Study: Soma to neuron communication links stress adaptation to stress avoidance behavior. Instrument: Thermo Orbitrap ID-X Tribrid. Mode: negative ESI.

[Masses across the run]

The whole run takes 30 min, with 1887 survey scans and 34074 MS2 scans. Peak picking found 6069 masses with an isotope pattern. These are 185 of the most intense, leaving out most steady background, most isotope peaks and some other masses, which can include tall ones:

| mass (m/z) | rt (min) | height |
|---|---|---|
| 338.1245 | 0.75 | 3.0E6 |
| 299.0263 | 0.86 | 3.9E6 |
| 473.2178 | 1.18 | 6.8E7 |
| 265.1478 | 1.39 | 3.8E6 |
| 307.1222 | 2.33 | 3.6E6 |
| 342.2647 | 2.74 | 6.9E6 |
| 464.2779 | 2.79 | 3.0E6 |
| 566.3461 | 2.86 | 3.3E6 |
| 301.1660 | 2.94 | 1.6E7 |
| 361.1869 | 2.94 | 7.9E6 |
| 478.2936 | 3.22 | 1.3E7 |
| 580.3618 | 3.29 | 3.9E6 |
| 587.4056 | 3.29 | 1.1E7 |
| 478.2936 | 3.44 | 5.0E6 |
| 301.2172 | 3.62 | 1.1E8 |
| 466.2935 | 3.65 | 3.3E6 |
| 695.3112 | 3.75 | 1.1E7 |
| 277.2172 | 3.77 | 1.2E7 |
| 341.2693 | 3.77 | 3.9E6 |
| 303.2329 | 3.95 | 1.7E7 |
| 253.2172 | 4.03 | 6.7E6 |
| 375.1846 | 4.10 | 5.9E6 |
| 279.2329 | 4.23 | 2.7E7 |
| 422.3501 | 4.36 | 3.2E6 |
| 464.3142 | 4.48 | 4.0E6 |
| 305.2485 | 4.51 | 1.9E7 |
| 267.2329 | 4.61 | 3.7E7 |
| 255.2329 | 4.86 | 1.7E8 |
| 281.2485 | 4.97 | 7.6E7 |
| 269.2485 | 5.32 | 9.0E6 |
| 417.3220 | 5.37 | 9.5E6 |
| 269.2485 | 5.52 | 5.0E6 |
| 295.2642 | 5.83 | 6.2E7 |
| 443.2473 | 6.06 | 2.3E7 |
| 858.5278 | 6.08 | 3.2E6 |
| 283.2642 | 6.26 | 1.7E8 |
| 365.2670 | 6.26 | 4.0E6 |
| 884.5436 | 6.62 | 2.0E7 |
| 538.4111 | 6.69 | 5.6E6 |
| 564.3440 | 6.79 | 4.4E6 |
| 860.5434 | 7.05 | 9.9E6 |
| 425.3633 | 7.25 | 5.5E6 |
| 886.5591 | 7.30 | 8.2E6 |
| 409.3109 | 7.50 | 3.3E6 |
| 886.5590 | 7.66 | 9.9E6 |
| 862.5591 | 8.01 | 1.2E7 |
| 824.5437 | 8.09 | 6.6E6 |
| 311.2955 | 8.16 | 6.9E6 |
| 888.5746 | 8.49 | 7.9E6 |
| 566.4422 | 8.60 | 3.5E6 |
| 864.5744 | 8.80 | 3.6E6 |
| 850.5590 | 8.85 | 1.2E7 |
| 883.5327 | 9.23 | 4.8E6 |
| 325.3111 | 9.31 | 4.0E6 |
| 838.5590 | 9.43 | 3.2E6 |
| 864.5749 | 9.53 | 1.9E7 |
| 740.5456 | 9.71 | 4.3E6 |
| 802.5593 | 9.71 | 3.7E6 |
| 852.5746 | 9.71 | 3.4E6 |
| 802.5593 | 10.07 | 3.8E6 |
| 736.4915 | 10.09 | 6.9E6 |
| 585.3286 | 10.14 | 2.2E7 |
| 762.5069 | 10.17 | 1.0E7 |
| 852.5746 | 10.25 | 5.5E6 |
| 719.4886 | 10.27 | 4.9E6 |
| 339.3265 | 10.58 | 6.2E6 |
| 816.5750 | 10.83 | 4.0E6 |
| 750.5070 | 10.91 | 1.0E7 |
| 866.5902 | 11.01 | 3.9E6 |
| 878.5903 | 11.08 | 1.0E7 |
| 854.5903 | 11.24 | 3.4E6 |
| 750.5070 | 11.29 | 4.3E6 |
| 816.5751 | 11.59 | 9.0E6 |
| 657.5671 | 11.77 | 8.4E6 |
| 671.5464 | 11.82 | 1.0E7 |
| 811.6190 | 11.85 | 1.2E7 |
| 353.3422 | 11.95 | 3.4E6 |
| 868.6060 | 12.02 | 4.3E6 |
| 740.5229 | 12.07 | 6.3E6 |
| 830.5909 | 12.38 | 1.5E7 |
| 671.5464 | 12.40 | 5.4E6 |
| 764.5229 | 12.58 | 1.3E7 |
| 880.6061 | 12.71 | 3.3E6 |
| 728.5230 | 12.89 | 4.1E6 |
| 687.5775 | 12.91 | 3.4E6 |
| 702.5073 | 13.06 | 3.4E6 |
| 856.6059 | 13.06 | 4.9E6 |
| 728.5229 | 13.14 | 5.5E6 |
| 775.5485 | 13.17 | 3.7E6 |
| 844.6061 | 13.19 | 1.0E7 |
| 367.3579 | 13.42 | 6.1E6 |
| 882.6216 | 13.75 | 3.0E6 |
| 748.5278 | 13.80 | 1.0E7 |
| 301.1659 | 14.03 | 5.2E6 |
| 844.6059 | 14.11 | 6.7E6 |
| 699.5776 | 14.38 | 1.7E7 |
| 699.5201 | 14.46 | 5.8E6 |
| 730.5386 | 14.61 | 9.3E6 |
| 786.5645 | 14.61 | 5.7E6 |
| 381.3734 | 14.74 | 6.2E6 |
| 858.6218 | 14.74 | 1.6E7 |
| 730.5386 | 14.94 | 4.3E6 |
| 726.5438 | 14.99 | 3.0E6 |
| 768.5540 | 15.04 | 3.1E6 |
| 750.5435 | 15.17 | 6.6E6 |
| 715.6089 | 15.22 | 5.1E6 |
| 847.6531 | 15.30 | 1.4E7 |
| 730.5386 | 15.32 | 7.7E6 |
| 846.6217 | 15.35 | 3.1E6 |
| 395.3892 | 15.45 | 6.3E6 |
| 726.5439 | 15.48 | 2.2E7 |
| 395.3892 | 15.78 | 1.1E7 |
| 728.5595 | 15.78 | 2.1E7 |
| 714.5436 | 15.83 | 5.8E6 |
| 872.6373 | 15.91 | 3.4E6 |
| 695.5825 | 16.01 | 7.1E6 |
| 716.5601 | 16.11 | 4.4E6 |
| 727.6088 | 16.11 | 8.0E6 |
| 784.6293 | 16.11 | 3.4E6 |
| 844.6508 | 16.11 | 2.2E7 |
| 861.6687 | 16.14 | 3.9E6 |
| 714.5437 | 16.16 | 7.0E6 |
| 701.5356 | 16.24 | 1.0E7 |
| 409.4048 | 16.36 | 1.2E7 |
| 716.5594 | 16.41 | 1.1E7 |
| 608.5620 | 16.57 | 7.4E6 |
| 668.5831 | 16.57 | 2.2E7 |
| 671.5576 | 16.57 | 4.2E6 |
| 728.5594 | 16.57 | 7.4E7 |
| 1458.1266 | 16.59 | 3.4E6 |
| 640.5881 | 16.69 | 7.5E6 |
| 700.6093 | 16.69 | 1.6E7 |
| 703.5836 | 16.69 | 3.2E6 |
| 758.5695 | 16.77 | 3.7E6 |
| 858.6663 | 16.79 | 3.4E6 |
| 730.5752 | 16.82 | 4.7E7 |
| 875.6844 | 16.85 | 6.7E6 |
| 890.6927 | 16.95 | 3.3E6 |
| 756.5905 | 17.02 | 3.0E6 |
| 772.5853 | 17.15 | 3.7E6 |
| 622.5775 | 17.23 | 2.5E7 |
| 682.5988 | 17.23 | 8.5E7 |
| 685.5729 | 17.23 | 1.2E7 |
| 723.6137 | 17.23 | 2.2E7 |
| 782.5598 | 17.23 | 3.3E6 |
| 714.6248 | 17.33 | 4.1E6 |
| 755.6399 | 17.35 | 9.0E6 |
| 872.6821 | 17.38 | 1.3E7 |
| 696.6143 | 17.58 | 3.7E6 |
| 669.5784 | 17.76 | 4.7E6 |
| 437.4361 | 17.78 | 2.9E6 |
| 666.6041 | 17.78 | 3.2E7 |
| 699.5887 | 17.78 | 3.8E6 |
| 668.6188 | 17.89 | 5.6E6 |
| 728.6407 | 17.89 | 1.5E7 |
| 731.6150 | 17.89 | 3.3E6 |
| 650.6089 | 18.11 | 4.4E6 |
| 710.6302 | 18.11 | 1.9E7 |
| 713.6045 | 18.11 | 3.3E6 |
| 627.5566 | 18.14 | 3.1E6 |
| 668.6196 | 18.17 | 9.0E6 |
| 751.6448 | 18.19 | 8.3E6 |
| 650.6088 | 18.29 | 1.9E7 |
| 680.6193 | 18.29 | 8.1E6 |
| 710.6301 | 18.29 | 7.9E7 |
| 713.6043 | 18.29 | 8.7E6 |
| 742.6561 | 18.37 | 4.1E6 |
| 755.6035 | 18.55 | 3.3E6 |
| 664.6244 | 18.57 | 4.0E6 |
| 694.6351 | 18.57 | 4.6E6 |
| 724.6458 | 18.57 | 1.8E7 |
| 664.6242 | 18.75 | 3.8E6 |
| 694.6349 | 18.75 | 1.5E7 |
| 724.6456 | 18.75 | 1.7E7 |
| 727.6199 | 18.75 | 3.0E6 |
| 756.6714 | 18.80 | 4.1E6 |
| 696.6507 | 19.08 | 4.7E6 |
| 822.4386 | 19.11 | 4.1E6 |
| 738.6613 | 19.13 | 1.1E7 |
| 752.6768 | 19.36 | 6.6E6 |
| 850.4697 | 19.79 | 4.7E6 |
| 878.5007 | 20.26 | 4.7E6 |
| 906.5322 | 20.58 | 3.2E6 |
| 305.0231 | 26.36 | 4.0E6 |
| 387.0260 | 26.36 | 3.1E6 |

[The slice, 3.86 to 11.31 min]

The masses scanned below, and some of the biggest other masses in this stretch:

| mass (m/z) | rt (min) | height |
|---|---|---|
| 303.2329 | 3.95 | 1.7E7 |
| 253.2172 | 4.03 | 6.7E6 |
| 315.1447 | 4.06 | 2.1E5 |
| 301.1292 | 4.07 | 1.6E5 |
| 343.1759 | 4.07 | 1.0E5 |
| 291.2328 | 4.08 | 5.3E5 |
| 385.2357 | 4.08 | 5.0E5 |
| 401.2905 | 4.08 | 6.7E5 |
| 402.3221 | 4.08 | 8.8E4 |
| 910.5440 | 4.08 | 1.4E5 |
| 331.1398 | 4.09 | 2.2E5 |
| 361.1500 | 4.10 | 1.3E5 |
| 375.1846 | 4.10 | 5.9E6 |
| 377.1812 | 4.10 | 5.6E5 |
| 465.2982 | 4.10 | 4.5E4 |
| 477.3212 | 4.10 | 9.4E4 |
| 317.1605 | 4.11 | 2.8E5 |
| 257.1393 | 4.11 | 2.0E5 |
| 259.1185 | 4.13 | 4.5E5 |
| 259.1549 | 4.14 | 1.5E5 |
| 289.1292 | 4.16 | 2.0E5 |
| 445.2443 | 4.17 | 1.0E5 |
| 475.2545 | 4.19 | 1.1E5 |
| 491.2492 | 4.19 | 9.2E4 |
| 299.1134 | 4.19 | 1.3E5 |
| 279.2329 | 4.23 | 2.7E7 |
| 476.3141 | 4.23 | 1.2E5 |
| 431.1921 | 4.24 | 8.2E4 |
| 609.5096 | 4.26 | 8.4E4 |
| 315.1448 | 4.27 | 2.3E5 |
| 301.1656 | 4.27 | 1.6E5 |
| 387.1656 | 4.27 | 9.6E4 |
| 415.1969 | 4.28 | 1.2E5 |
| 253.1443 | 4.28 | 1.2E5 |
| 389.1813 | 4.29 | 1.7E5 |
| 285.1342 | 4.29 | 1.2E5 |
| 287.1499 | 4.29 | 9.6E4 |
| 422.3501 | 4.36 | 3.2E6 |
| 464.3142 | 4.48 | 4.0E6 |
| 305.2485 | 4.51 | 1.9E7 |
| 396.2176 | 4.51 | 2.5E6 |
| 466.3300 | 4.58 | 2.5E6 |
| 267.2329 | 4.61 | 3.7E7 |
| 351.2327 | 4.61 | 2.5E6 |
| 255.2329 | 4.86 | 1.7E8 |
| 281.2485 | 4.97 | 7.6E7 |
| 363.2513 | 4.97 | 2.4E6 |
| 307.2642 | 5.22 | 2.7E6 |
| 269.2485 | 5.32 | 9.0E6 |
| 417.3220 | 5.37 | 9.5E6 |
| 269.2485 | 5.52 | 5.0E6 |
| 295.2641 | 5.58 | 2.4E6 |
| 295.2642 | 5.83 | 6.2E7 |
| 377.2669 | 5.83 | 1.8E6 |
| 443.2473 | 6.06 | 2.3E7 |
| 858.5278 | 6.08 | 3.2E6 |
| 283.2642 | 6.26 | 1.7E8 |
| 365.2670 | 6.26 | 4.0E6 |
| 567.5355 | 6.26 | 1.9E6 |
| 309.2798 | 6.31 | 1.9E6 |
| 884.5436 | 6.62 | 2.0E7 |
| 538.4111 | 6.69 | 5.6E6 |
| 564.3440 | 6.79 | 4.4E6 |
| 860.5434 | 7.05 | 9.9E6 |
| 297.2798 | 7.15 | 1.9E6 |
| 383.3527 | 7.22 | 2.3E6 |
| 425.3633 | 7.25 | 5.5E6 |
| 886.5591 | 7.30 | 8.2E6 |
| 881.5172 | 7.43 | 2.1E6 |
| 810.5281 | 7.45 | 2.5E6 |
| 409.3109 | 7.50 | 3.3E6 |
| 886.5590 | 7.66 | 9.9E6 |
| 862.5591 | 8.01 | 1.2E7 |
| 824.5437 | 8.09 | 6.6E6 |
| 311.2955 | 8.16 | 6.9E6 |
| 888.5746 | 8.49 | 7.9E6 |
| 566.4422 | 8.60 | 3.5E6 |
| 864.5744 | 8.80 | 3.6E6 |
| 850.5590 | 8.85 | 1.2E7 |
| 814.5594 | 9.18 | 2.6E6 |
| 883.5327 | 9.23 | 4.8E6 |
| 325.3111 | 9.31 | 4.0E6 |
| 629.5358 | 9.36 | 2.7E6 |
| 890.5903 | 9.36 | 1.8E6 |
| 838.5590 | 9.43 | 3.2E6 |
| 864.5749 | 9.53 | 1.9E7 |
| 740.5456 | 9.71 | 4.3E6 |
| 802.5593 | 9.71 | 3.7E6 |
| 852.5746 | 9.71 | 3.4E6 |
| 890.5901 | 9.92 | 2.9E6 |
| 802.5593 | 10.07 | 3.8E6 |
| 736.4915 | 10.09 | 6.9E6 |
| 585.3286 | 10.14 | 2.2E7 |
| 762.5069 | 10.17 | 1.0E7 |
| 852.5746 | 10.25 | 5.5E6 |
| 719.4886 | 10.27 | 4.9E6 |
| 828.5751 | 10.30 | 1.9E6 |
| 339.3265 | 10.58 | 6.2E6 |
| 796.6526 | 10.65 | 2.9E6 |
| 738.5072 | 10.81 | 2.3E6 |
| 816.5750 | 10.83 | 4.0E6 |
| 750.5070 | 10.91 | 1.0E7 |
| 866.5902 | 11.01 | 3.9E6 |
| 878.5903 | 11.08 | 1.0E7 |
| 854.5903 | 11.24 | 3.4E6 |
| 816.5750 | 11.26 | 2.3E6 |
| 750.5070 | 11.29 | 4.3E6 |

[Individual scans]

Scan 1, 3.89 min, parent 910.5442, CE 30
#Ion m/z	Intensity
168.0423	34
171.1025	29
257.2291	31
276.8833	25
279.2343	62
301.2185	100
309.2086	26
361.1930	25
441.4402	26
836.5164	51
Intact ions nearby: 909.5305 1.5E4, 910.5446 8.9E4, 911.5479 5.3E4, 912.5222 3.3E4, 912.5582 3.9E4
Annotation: Best ion formula, uncertain: C48H81NO13P-. A better scan would help confirm this.

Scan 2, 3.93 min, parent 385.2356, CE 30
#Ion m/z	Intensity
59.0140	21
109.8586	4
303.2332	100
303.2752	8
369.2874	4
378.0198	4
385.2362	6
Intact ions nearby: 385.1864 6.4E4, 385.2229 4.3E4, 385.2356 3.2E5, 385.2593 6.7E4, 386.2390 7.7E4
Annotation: Best ion formula, uncertain: C24H33O4-. (p = 0.71)

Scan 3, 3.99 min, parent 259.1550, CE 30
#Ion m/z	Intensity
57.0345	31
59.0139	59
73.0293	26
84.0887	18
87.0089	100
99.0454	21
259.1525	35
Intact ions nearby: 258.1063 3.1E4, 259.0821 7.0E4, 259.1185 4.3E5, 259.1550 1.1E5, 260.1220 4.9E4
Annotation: Ion formula C13H23O5-; adduct and structure open. (p = 1.00)

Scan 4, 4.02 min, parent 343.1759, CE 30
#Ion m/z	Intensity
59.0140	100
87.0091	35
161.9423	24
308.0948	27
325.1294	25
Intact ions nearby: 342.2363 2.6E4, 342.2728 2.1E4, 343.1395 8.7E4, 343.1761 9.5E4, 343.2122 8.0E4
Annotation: Ion formula C17H27O7-; adduct and structure open. (p = 0.96)

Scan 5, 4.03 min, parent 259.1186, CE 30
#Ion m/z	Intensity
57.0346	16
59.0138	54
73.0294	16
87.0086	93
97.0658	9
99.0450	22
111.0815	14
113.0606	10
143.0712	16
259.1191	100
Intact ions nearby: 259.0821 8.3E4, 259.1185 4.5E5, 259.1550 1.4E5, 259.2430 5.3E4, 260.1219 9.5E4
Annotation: Ion formula C12H19O6-; adduct and structure open. (p = 1.00)

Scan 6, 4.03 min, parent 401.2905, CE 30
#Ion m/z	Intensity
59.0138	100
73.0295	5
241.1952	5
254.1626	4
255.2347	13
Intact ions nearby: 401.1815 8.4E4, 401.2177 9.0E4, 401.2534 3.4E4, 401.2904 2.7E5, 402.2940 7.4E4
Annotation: Ion formula C22H41O6-; adduct and structure open. (p = 0.97)

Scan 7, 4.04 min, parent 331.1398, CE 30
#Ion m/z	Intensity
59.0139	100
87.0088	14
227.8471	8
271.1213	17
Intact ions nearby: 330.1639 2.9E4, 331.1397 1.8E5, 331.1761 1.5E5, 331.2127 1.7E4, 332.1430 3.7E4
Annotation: Ion formula C15H23O8-; adduct and structure open. (p = 0.99)

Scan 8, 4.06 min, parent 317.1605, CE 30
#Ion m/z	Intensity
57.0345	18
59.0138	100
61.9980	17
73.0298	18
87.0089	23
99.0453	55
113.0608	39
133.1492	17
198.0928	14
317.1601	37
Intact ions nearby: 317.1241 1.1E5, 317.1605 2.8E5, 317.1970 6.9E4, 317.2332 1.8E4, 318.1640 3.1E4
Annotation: Ion formula C15H25O7-; adduct and structure open. (p = 0.92)

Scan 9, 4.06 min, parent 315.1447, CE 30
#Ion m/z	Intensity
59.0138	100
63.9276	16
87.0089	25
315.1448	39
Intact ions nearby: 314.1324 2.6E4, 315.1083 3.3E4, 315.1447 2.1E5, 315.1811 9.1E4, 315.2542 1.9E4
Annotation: Ion formula C15H23O7-; adduct and structure open. This ion alone may not settle the call. (p = 0.93)

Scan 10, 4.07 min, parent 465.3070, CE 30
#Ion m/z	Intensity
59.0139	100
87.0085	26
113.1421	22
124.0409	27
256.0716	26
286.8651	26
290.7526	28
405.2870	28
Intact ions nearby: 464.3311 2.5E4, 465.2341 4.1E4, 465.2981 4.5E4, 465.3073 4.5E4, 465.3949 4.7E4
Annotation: Unassigned. The spectrum may be mixed.

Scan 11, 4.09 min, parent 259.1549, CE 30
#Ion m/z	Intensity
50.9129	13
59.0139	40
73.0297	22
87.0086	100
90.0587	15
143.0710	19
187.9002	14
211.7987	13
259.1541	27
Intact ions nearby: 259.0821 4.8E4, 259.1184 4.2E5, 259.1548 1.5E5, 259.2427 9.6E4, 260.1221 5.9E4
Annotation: Ion formula C13H23O5-; adduct and structure open. (p = 1.00)

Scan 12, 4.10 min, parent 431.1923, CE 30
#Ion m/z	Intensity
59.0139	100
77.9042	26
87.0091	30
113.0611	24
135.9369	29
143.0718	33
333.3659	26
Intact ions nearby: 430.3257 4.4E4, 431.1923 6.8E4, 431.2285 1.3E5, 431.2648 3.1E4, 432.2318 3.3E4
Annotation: Ion formula C20H31O10-; adduct and structure open. (p = 0.95)

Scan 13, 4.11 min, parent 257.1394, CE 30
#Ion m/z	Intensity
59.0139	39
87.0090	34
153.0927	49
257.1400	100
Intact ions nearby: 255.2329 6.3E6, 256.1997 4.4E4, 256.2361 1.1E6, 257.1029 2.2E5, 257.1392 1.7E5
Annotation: Ion formula C13H21O5-; adduct and structure open. (p = 0.96)

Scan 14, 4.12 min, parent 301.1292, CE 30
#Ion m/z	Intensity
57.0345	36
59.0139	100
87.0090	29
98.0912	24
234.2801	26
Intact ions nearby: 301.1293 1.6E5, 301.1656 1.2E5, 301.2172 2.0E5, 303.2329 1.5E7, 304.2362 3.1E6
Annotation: Ion formula C14H21O7-; adduct and structure open. (p = 0.92)

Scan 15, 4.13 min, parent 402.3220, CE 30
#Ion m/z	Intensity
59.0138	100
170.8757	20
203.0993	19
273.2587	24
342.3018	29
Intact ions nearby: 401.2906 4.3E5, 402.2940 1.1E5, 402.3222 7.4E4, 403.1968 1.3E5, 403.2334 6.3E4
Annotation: Ion formula C22H44NO5-; adduct and structure open. (p = 0.94)

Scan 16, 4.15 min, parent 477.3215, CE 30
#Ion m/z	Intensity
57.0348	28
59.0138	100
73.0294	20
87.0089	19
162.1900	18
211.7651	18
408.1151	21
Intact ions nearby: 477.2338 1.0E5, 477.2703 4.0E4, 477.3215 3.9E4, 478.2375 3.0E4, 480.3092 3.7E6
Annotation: Best ion formula, uncertain: C28H45O6-. (p = 0.79) The spectrum may be mixed.
Candidates for C28H46O6 [M-H]-, with the chance of each:
CC1CC2(OC3CC4C5CCC6CC(O)C(O)CC6(C)C5C(O)CC4(C)C3C2(C)O)OC1(C)C (16%)
other (84%)

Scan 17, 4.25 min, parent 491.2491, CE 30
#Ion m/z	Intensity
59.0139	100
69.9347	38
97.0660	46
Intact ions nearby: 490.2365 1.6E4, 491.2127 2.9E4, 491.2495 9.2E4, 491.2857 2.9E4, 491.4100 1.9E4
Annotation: Ion formula C23H39O11-; adduct and structure open. This ion alone may not settle the call. (p = 0.93)

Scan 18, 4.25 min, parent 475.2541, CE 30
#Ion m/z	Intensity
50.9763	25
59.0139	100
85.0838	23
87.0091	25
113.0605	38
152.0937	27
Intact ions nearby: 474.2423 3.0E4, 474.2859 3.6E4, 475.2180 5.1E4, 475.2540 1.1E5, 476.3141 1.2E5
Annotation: Ion formula C23H39O10-; adduct and structure open. (p = 0.93)

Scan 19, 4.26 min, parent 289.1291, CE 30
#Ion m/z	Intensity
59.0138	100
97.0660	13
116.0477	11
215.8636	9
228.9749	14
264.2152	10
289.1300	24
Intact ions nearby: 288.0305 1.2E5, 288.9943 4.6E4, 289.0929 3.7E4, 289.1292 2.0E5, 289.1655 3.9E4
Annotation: Ion formula C13H21O7-; adduct and structure open. (p = 0.97)

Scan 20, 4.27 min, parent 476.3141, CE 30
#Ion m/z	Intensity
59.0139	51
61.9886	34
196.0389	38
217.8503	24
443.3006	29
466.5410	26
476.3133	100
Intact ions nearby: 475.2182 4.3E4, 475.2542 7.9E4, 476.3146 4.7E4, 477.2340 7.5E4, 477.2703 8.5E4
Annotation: Ion formula C24H47NO6P-; adduct and structure open. A better scan would help confirm this. (p = 0.93)

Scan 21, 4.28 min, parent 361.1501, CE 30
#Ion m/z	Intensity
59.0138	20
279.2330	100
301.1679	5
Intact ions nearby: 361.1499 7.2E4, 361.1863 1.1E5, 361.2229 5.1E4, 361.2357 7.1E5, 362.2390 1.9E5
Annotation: Best ion formula, uncertain: C16H25O9-. A better scan would help confirm this. Some main peaks are unassigned, so the spectrum may be mixed. The spectrum may be mixed.

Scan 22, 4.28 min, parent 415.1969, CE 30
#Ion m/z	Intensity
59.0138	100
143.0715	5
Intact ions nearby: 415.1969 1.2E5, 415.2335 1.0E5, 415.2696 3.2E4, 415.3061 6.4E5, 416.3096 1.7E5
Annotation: Best ion formula, uncertain: C20H31O9-. (p = 0.53) The spectrum may be mixed.

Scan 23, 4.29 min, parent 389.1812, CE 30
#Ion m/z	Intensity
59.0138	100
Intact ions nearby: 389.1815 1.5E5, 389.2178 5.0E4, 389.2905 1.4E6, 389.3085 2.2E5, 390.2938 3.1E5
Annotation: Best ion formula, uncertain: C18H29O9-. (p = 0.67) The spectrum may be mixed.

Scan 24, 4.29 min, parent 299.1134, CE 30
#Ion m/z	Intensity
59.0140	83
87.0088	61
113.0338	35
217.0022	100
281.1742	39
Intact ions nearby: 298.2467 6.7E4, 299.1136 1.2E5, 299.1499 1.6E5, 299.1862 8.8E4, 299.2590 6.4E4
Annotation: Best ion formula, uncertain: C14H19O7-. A better scan would help confirm this. The spectrum may be mixed.

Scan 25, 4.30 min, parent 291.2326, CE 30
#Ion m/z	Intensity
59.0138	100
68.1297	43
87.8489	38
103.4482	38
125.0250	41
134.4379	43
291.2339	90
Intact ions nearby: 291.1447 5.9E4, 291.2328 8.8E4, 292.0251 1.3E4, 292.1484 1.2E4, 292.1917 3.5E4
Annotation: Ion formula C19H31O2-; adduct and structure open. A better scan would help confirm this. Some main peaks are unassigned, so the spectrum may be mixed.

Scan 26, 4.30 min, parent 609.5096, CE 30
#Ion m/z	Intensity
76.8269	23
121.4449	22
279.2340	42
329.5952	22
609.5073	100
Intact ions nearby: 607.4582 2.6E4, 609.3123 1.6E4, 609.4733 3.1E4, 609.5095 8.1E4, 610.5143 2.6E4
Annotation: Best ion formula, uncertain: C37H69O6-. A better scan would help confirm this.

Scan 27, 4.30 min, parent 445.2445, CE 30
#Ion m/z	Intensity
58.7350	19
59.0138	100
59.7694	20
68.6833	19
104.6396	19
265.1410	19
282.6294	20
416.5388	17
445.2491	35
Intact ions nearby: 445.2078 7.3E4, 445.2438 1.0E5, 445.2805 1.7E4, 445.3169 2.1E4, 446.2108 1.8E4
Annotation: Best ion formula, uncertain: C22H37O9-. A better scan would help confirm this. The spectrum may be mixed.

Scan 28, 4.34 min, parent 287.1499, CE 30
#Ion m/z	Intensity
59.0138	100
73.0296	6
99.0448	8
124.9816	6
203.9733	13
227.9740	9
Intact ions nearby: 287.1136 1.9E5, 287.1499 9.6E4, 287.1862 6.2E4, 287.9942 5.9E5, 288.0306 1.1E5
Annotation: Best ion formula, uncertain: C14H23O6-. (p = 0.57) The spectrum may be mixed.

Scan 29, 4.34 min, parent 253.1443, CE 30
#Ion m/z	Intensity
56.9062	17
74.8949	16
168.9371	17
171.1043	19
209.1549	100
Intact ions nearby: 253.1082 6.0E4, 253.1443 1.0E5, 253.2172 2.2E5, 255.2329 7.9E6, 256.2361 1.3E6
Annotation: Neutral losses: CO2 to 209.1549. C14H21O4-; most likely C14H22O4 as [M-H]-. No structure assigned. (p = 0.78) The spectrum may be mixed.
Candidates for C14H22O4 [M-H]-, with the chance of each:
C=C1C(=O)OC(CCCCCCCC)C1C(=O)O (26%)
4-methyl-2-octyl-5-oxo-2H-furan-3-carboxylic acid, CCCCCCCCC1OC(=O)C(C)=C1C(=O)O (4%)
other (70%)

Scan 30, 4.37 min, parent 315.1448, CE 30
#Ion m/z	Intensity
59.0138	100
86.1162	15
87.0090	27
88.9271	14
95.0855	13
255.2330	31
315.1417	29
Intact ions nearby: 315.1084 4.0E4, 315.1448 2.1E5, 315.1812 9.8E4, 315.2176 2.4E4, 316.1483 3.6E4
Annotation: Best ion formula, uncertain: C15H23O7-. A better scan would help confirm this. (p = 0.71)

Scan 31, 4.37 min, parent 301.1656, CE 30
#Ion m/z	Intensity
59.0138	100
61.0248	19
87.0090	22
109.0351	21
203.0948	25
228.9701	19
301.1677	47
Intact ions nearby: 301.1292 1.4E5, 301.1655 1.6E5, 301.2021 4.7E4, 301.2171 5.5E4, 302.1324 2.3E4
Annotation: Best ion formula, uncertain: C15H25O6-. (p = 0.72) The spectrum may be mixed.

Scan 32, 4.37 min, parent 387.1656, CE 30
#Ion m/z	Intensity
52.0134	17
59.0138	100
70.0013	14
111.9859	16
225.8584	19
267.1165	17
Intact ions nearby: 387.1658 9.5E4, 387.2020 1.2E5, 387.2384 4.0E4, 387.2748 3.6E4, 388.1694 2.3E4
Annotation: Ion formula C18H27O9-; adduct and structure open. A better scan would help confirm this. (p = 0.96) The spectrum may be mixed.

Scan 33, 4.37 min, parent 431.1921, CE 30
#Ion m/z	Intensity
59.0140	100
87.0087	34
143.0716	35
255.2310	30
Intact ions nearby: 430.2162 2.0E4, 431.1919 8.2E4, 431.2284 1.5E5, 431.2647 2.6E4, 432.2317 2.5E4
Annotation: Best ion formula, uncertain: C20H31O10-. (p = 0.69) The spectrum may be mixed.

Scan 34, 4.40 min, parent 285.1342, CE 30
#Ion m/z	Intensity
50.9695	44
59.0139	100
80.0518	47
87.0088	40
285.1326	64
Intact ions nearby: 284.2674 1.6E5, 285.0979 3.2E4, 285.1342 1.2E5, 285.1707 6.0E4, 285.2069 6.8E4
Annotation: Best ion formula, uncertain: C14H21O6-. (p = 0.64) The spectrum may be mixed.

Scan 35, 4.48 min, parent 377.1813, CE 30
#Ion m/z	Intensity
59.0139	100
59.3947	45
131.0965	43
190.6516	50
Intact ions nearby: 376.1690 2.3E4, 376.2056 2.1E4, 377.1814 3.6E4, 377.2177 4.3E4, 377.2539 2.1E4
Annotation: Best ion formula, uncertain: C17H29O9-. A better scan would help confirm this. Some main peaks are unassigned, so the spectrum may be mixed. The spectrum may be mixed.

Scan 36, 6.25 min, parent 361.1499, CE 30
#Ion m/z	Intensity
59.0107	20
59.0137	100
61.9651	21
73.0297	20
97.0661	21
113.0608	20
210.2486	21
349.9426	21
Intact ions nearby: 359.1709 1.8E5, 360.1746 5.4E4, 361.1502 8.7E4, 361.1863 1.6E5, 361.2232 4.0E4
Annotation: Ion formula C16H25O9-; adduct and structure open. A better scan would help confirm this. (p = 0.95) The spectrum may be mixed.

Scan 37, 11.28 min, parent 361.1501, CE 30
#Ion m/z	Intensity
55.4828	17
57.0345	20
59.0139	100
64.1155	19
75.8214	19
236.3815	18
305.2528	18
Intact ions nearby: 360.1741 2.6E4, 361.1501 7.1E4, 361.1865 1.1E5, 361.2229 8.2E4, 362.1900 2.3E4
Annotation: Best ion formula, uncertain: C16H25O9-. (p = 0.88) The spectrum may be mixed.

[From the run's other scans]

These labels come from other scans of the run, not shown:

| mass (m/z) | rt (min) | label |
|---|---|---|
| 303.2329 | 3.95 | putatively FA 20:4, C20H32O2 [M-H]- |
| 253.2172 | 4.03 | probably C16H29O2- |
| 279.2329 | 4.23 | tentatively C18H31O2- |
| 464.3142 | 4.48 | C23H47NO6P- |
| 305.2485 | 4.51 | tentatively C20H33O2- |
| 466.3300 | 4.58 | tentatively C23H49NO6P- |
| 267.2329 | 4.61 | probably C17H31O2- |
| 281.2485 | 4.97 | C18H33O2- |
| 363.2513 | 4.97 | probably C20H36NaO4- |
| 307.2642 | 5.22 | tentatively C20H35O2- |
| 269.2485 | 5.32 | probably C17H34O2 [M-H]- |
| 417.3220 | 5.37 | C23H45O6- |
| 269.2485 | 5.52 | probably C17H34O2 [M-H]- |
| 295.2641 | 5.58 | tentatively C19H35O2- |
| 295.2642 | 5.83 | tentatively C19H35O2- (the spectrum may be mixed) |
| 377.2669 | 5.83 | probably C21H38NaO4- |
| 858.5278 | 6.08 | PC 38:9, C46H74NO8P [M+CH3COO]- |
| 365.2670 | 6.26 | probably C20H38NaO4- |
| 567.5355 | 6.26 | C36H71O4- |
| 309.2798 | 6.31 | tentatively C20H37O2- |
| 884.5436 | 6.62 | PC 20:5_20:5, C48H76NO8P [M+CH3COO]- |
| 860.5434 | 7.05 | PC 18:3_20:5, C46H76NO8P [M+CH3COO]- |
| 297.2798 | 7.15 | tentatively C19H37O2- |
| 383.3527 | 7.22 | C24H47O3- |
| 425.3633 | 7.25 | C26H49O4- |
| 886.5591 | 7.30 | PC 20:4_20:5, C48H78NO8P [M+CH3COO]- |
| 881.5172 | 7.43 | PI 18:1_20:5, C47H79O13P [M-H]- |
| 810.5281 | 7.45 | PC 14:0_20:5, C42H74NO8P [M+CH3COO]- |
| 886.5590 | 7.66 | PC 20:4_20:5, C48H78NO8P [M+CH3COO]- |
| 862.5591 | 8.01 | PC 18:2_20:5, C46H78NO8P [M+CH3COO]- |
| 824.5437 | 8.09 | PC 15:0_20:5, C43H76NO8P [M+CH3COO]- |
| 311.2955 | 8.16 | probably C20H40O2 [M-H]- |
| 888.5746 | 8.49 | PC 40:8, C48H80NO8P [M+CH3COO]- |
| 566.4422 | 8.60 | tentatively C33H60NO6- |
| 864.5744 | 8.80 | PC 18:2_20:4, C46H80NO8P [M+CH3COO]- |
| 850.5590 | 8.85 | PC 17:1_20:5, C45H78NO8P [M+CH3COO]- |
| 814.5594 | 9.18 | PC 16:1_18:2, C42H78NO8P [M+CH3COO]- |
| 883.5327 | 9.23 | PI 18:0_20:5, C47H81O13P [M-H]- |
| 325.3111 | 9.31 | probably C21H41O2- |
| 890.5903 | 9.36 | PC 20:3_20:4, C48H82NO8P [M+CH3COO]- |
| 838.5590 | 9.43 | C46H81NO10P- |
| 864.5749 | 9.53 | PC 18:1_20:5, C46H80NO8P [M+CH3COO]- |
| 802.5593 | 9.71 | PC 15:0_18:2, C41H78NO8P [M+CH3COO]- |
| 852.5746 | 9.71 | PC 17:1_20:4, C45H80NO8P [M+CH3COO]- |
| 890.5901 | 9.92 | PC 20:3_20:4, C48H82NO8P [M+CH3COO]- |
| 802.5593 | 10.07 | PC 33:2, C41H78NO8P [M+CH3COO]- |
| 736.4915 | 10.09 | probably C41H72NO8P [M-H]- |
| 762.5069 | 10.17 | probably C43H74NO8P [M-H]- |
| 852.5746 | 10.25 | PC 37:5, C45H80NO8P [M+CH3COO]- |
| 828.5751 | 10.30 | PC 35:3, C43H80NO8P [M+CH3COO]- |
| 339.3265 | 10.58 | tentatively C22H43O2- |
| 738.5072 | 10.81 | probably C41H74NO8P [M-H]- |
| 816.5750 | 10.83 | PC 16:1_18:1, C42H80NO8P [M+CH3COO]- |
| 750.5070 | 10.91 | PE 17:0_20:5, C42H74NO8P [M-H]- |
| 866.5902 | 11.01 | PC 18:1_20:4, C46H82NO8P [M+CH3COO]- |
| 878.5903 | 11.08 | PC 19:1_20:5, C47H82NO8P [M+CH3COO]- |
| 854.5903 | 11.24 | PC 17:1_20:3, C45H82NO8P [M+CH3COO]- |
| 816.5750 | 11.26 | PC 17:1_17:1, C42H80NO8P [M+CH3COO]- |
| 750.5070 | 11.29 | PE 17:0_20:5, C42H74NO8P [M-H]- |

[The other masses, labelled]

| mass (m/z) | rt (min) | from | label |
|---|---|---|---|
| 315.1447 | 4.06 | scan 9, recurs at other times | probably C15H23O7- (perhaps background, or a peak's tail) |
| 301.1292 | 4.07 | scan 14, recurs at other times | C14H21O7- (perhaps background, or a peak's tail) |
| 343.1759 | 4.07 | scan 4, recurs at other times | C17H27O7- (perhaps background, or a peak's tail) |
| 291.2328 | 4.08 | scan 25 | probably C19H31O2- (the spectrum may be mixed) |
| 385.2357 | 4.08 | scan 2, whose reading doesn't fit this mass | unknown |
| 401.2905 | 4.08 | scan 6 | C22H41O6- |
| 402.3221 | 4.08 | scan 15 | C22H44NO5- |
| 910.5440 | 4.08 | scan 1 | tentatively C48H81NO13P- |
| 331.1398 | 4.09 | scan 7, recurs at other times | C15H23O8- (perhaps background, or a peak's tail) |
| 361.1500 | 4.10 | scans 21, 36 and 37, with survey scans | probably an isotope peak of 359.1532, and not the ion that its scan alone suggests |
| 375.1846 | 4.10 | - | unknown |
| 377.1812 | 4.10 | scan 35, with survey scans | probably an isotope peak of 375.1846, and not the ion that its scan alone suggests |
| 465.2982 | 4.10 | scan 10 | unknown |
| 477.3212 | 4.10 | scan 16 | tentatively C28H45O6- (the spectrum may be mixed) |
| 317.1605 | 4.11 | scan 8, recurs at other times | C15H25O7- (perhaps background, or a peak's tail) |
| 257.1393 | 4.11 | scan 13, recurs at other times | C13H21O5- (perhaps background, or a peak's tail) |
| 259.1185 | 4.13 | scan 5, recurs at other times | C12H19O6- (perhaps background, or a peak's tail) |
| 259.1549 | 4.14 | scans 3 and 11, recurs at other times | C13H23O5- (perhaps background, or a peak's tail) |
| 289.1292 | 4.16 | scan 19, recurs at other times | C13H21O7- (perhaps background, or a peak's tail) |
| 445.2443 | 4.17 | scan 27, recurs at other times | tentatively C22H37O9- (the spectrum may be mixed) (perhaps background, or a peak's tail) |
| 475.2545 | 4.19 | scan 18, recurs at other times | C23H39O10- (perhaps background, or a peak's tail) |
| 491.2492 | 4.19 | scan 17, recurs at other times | probably C23H39O11- (perhaps background, or a peak's tail) |
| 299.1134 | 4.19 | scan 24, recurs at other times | tentatively C14H19O7- (the spectrum may be mixed) (perhaps background, or a peak's tail) |
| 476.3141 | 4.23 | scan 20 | probably C24H47NO6P- |
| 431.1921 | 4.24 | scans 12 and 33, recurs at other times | C20H31O10- (perhaps background, or a peak's tail) |
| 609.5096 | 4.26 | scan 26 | tentatively C37H69O6- |
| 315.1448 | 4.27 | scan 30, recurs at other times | tentatively C15H23O7- (perhaps background, or a peak's tail) |
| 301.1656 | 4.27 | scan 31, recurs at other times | tentatively C15H25O6- (the spectrum may be mixed) (perhaps background, or a peak's tail) |
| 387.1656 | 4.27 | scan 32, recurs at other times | probably C18H27O9- (the spectrum may be mixed) (perhaps background, or a peak's tail) |
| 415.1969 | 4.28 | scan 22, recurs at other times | tentatively C20H31O9- (the spectrum may be mixed) (perhaps background, or a peak's tail) |
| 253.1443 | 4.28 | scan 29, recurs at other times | probably C14H22O4 [M-H]- (the spectrum may be mixed) (perhaps background, or a peak's tail) |
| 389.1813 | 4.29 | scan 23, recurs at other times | tentatively C18H29O9- (the spectrum may be mixed) (perhaps background, or a peak's tail) |
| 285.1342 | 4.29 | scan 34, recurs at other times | tentatively C14H21O6- (the spectrum may be mixed) (perhaps background, or a peak's tail) |
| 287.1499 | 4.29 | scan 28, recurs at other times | tentatively C14H23O6- (the spectrum may be mixed) (perhaps background, or a peak's tail) |
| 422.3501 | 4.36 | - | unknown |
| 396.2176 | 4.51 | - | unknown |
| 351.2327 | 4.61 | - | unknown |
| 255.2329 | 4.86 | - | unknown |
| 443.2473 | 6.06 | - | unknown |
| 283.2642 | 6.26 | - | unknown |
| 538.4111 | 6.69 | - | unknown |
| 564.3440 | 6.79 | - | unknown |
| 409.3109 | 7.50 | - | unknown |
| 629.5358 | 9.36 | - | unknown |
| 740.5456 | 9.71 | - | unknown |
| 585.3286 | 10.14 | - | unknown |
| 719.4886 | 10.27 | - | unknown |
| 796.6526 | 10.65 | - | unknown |